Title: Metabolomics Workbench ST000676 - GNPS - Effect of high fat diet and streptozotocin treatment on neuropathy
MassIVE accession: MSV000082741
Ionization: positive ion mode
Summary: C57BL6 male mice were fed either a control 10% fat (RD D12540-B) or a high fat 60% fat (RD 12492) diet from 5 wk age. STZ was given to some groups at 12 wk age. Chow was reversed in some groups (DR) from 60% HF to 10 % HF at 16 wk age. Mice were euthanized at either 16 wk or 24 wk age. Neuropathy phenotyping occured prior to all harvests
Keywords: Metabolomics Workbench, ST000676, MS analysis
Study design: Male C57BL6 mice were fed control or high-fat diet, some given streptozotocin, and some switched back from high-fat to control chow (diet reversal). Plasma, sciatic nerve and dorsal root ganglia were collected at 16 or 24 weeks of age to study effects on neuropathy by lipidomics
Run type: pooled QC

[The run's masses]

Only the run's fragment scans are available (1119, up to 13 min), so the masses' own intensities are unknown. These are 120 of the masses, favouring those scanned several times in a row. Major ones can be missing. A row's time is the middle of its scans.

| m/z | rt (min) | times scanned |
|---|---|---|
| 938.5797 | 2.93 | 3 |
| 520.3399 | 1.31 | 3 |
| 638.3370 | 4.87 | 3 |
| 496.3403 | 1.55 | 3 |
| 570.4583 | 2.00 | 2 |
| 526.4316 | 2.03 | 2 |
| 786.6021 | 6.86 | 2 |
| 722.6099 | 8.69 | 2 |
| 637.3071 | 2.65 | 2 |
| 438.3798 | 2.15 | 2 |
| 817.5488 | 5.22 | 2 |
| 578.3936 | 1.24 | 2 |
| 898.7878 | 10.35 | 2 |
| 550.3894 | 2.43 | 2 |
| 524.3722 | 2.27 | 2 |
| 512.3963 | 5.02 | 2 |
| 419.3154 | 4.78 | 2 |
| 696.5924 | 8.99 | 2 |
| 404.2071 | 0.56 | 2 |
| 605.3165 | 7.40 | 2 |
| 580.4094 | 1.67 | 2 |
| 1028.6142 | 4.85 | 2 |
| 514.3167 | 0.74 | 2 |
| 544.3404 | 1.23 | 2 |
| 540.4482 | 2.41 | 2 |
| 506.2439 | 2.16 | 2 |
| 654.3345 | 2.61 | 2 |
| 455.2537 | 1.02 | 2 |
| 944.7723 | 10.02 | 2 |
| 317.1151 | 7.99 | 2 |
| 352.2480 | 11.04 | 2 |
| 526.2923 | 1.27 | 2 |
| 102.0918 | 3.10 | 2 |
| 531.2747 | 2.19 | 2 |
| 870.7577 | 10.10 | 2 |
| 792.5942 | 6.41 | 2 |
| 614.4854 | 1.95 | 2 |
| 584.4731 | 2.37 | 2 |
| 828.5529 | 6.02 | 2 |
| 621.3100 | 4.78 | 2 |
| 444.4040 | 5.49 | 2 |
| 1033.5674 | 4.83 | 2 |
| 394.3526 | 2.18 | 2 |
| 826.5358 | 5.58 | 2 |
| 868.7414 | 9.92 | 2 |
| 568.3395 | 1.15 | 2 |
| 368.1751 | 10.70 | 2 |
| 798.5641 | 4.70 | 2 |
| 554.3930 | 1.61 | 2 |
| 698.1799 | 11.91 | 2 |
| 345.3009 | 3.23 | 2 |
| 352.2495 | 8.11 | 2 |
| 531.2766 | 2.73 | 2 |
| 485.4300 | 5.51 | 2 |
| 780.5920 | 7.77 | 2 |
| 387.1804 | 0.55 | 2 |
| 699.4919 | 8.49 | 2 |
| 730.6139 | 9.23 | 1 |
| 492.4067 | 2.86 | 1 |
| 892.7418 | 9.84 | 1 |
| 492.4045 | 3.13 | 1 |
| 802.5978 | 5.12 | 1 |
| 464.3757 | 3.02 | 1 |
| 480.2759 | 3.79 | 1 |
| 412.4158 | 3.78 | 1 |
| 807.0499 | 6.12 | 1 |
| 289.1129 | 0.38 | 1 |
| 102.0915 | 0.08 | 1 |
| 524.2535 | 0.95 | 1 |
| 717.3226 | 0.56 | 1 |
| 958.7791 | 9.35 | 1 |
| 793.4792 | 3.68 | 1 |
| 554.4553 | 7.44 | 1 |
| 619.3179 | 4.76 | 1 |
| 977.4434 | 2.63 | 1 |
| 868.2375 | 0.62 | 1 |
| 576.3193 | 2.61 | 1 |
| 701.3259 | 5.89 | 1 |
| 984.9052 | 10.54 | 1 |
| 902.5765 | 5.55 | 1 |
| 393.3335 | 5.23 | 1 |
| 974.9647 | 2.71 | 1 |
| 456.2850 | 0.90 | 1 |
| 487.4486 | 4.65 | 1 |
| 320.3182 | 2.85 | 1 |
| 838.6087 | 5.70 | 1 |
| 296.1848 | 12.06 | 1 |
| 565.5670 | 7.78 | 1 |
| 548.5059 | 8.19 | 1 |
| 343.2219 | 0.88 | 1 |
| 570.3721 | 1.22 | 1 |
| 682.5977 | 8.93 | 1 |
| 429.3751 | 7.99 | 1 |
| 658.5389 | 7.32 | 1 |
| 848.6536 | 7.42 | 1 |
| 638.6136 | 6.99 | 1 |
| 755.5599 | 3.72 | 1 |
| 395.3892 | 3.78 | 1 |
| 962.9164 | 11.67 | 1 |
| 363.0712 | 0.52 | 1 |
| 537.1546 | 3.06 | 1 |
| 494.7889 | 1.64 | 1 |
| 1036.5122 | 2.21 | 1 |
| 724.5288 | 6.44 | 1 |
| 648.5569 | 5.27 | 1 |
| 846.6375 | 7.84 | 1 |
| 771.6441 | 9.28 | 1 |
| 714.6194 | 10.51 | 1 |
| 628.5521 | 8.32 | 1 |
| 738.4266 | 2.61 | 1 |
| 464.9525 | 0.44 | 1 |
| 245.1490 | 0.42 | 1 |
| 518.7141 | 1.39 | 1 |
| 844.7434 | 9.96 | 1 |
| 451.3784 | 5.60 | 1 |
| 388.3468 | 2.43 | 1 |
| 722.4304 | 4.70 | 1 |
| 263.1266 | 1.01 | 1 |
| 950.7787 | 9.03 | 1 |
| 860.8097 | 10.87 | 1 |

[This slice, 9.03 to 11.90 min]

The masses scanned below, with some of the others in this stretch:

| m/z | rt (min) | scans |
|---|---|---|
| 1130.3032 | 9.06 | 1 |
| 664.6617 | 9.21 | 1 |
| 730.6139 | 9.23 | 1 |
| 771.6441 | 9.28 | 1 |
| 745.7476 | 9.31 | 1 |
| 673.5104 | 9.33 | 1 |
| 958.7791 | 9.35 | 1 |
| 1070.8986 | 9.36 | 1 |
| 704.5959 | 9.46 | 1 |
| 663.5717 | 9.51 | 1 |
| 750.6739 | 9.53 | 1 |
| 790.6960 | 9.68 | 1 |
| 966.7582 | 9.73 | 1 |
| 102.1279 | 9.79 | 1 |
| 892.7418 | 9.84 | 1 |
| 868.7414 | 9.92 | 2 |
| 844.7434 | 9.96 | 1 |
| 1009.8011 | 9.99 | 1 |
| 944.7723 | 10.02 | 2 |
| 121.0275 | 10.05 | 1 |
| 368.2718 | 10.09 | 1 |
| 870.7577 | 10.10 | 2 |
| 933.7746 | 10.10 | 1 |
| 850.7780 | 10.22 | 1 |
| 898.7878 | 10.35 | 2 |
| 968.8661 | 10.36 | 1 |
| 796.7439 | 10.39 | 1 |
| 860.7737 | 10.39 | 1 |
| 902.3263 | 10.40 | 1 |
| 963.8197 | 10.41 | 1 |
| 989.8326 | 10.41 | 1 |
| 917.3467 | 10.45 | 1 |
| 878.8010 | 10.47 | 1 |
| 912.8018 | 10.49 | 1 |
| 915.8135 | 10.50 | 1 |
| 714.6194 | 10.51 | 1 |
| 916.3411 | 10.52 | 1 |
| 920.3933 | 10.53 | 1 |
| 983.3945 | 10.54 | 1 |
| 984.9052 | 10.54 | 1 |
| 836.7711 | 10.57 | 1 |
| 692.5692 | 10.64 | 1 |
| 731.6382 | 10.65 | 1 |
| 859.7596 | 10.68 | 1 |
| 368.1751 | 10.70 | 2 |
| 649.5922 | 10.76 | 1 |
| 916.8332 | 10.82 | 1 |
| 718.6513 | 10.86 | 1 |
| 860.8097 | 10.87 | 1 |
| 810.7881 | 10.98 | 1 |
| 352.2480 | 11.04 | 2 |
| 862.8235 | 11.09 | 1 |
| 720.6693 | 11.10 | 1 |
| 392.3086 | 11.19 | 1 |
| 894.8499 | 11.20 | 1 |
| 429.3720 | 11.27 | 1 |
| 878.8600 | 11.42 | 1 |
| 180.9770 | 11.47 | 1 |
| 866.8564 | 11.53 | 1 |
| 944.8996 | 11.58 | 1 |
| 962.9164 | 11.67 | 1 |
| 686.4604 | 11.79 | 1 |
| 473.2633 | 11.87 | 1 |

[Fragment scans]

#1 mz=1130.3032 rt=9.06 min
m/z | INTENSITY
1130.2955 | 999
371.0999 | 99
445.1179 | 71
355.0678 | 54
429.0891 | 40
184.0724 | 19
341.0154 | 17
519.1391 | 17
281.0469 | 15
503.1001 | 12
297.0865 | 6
Likely siloxane background ion.

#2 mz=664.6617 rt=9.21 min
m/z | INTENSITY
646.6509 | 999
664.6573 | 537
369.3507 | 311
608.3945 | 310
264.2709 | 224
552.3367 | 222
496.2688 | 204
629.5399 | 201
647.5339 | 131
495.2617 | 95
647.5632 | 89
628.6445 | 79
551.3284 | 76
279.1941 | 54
The ion is C43H86NO3+. This scan alone may not settle the call.

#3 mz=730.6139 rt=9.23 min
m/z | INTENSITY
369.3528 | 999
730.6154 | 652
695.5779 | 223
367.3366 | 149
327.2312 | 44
Likely the lipid CE 22:6;O (C49H76O3, [M+NH4]+).
Annotated peaks: 730.6154 = C49H80NO3+ (precursor); 695.5779 = C49H75O2+; 369.3528 = C27H45+; 367.3366 = C27H43+; 327.2312 = C22H31O2+

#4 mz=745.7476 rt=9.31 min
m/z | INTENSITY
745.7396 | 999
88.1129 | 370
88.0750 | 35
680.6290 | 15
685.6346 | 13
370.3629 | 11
Low-mass fragments fit 88.1129 C5H14N+, 88.0750 C4H10NO+. No formula scored well. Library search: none.

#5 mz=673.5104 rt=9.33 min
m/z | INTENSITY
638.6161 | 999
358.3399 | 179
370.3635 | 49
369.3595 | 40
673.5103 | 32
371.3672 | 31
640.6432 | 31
Likely inorganic or metal-containing ion.

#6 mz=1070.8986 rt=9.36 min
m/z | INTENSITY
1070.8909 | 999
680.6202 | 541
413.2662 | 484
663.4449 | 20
Ion formula probably C66H120NO9+. Another ion of the same compound would help confirm this.
Annotated peaks: 1070.8909 = C66H120NO9+ (precursor); 680.6202 = C42H82NO5+; 413.2662 = C26H37O4+

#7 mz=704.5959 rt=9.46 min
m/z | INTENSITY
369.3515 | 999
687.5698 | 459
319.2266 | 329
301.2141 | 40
Likely the lipid CE 20:5;O (C47H74O3, [M+NH4]+).
Annotated peaks: 687.5698 = C47H75O3+; 369.3515 = C27H45+; 319.2266 = C20H31O3+

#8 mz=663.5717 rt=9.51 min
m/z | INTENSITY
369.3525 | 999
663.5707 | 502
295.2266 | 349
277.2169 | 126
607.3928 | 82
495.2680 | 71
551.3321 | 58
C45H75O3+; most likely C45H74O3 as [M+H]+. No structure assigned. Class: Steroids and steroid derivatives.
Chance of each structure for C45H74O3 [M+H]+: CCCCCc1oc(CCCCCCC(=O)OC2CCC3(C)C(=CCC4C3CCC3(C)C(C(C)CCCC(C)C)CCC43)C2)c(C)c1C, p=0.14; other, p=0.86
Annotated peaks: 663.5707 = C45H75O3+ (precursor); 369.3525 = C27H45+; 295.2266 = C18H31O3+; 277.2169 = C18H29O2+

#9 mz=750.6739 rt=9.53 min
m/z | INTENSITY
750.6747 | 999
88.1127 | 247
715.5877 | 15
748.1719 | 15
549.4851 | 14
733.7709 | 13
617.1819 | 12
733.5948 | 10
Low-mass fragments fit 88.1127 C5H14N+. Candidate ion formulas, none certain: C43H93NO6P+ 0.13. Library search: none.

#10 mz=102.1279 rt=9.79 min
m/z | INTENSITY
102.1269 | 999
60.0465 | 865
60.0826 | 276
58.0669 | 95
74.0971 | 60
Ion formula probably C6H16N+.

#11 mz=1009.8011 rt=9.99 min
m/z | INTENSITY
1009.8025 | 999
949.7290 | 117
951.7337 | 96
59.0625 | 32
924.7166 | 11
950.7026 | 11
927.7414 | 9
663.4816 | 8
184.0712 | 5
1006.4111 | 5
Ion formula probably C65H105N2O6+. Another ion of the same compound would help confirm this.
Annotated peaks: 1009.8025 = C65H105N2O6+ (precursor); 951.7337 = C62H97NO6+•; 949.7290 = C63H97O6+; 927.7414 = C61H99O6+; 924.7166 = C64H94NO3+; 663.4816 = C46H63O3+

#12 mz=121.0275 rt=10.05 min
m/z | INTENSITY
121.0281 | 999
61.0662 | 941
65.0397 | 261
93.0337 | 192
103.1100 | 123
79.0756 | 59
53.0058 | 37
The ion is C7H5O2+.

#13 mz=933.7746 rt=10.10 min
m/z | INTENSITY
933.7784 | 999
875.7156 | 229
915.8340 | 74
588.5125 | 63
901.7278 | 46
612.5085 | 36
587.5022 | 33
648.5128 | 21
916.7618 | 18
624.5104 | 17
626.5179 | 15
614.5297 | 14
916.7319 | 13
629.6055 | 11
Ion formula probably C60H102NO6+. What was isolated is the M+1 isotope of that ion.

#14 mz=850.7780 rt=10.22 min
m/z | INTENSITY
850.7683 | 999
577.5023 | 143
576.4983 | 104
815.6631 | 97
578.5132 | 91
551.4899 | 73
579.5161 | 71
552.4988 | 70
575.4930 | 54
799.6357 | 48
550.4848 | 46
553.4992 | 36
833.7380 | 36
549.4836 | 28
The ion is C53H102NO6+. What was isolated is the M+2 isotope of that ion.

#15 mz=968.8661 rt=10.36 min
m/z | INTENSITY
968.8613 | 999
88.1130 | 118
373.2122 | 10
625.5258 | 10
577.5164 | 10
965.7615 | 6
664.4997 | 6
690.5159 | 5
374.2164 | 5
Ion formula probably C62H114NO6+. This scan alone may not settle the call.
Annotated peaks: 968.8613 = C62H114NO6+ (precursor); 577.5164 = C37H69O4+

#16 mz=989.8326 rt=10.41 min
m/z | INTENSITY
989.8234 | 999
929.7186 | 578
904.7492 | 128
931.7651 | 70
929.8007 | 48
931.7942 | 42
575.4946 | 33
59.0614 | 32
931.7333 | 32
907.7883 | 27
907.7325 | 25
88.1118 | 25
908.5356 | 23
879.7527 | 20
Ion formula probably C63H109N2O6+. Another ion of the same compound would help confirm this.

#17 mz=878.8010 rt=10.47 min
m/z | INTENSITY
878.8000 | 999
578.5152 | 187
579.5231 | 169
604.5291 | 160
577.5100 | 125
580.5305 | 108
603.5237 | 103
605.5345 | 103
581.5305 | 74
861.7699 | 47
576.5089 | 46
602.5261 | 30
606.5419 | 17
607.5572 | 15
Losses from the precursor: NH3 to 861.7699. No formula scored well. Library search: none. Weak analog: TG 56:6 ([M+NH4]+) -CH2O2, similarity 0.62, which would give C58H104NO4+.

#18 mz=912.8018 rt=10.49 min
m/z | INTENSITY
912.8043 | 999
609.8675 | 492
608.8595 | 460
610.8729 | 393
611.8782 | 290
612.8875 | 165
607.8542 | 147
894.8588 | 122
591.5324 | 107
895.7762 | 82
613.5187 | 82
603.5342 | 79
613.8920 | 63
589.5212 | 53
Ion formula probably C58H106NO6+. Some main peaks are unassigned, so the spectrum may be mixed.

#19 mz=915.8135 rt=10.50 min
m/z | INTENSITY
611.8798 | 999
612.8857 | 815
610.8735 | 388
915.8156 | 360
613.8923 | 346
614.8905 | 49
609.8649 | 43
Ion formula probably C57H107N2O6+. Another ion of the same compound would help confirm this. Some main peaks are unassigned, so the spectrum may be mixed.

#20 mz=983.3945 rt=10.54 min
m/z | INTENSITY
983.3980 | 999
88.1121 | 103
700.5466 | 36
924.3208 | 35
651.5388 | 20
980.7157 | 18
Losses from the precursor: C3H9N to 924.3208. Low-mass fragments fit 88.1121 C5H14N+. No formula scored well. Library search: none.

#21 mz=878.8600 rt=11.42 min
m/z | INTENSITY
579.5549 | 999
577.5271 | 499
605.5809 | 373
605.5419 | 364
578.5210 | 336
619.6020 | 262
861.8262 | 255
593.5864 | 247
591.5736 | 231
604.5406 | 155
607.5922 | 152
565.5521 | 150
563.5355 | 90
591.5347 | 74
The ion is C56H112NO5+. Class: Glycerolipids. This scan alone may not settle the call.
Annotated peaks: 861.8262 = C56H109O5+; 619.6020 = C41H79O3+; 593.5864 = C39H77O3+; 591.5736 = C39H75O3+; 565.5521 = C37H73O3+

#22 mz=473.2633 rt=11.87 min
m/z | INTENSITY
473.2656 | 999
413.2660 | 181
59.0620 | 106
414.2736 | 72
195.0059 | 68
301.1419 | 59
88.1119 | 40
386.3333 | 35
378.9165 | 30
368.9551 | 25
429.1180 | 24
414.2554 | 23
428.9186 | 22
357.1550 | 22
Low-mass fragments fit 88.1119 C5H14N+. No formula scored well. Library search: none.

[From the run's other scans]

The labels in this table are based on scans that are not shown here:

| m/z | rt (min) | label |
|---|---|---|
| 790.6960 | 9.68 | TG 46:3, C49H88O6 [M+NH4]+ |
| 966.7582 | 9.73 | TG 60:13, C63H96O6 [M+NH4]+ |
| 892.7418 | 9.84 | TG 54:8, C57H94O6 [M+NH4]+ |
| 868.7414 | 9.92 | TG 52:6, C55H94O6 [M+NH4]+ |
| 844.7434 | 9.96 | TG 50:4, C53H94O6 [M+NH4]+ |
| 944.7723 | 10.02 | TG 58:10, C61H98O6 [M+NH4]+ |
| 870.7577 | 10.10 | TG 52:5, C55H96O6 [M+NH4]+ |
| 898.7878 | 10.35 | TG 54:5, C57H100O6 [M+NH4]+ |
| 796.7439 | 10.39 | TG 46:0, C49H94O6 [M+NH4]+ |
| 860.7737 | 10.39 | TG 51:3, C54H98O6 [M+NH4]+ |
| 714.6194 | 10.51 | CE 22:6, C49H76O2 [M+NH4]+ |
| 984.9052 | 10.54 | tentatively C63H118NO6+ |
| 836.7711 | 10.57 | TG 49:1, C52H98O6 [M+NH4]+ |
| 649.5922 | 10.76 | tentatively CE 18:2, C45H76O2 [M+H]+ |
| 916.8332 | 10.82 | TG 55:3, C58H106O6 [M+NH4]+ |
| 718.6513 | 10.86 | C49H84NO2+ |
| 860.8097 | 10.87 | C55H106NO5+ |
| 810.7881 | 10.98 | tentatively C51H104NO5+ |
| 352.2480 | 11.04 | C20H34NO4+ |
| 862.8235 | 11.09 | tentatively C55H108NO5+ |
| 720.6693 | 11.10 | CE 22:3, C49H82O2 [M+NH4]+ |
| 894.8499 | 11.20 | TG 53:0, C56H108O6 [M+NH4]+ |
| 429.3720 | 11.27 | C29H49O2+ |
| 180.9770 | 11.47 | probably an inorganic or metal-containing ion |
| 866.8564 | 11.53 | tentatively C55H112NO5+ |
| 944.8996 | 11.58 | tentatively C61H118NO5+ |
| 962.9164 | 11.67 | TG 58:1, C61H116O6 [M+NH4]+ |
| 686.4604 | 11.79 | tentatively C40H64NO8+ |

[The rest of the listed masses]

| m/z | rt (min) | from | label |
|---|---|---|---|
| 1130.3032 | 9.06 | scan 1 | probably a siloxane background ion |
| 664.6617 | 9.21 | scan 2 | probably C43H86NO3+ |
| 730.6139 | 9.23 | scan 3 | likely CE 22:6;O, C49H76O3 [M+NH4]+ |
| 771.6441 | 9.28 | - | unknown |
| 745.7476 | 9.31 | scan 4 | unknown |
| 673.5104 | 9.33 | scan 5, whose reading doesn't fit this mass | unknown |
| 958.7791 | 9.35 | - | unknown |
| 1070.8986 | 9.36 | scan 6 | tentatively C66H120NO9+ |
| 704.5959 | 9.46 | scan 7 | likely CE 20:5;O, C47H74O3 [M+NH4]+ |
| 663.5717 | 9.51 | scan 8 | probably C45H74O3 [M+H]+ |
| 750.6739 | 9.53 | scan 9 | unknown |
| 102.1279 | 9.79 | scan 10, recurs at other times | tentatively C6H16N+ (perhaps background, or a peak's tail) |
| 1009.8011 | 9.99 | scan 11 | tentatively C65H105N2O6+ |
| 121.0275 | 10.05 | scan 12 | probably C7H5O2+ |
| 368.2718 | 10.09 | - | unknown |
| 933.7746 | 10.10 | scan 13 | perhaps an isotope peak of C60H102NO6+ |
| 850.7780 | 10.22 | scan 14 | perhaps an isotope peak of C53H102NO6+ |
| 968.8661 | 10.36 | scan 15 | tentatively C62H114NO6+ |
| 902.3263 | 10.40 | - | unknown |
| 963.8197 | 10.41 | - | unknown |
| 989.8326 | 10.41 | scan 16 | tentatively C63H109N2O6+ |
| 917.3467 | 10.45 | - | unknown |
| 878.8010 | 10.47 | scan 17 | unknown |
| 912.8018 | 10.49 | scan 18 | tentatively C58H106NO6+ (the spectrum may be mixed) |
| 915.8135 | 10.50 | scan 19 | tentatively C57H107N2O6+ (the spectrum may be mixed) |
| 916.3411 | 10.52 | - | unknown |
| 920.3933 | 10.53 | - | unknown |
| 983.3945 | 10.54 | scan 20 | unknown |
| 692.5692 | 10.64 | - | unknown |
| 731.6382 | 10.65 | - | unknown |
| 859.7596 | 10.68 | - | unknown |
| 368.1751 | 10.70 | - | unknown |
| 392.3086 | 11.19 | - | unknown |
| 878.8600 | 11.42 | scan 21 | probably C56H112NO5+ |
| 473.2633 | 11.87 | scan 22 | unknown |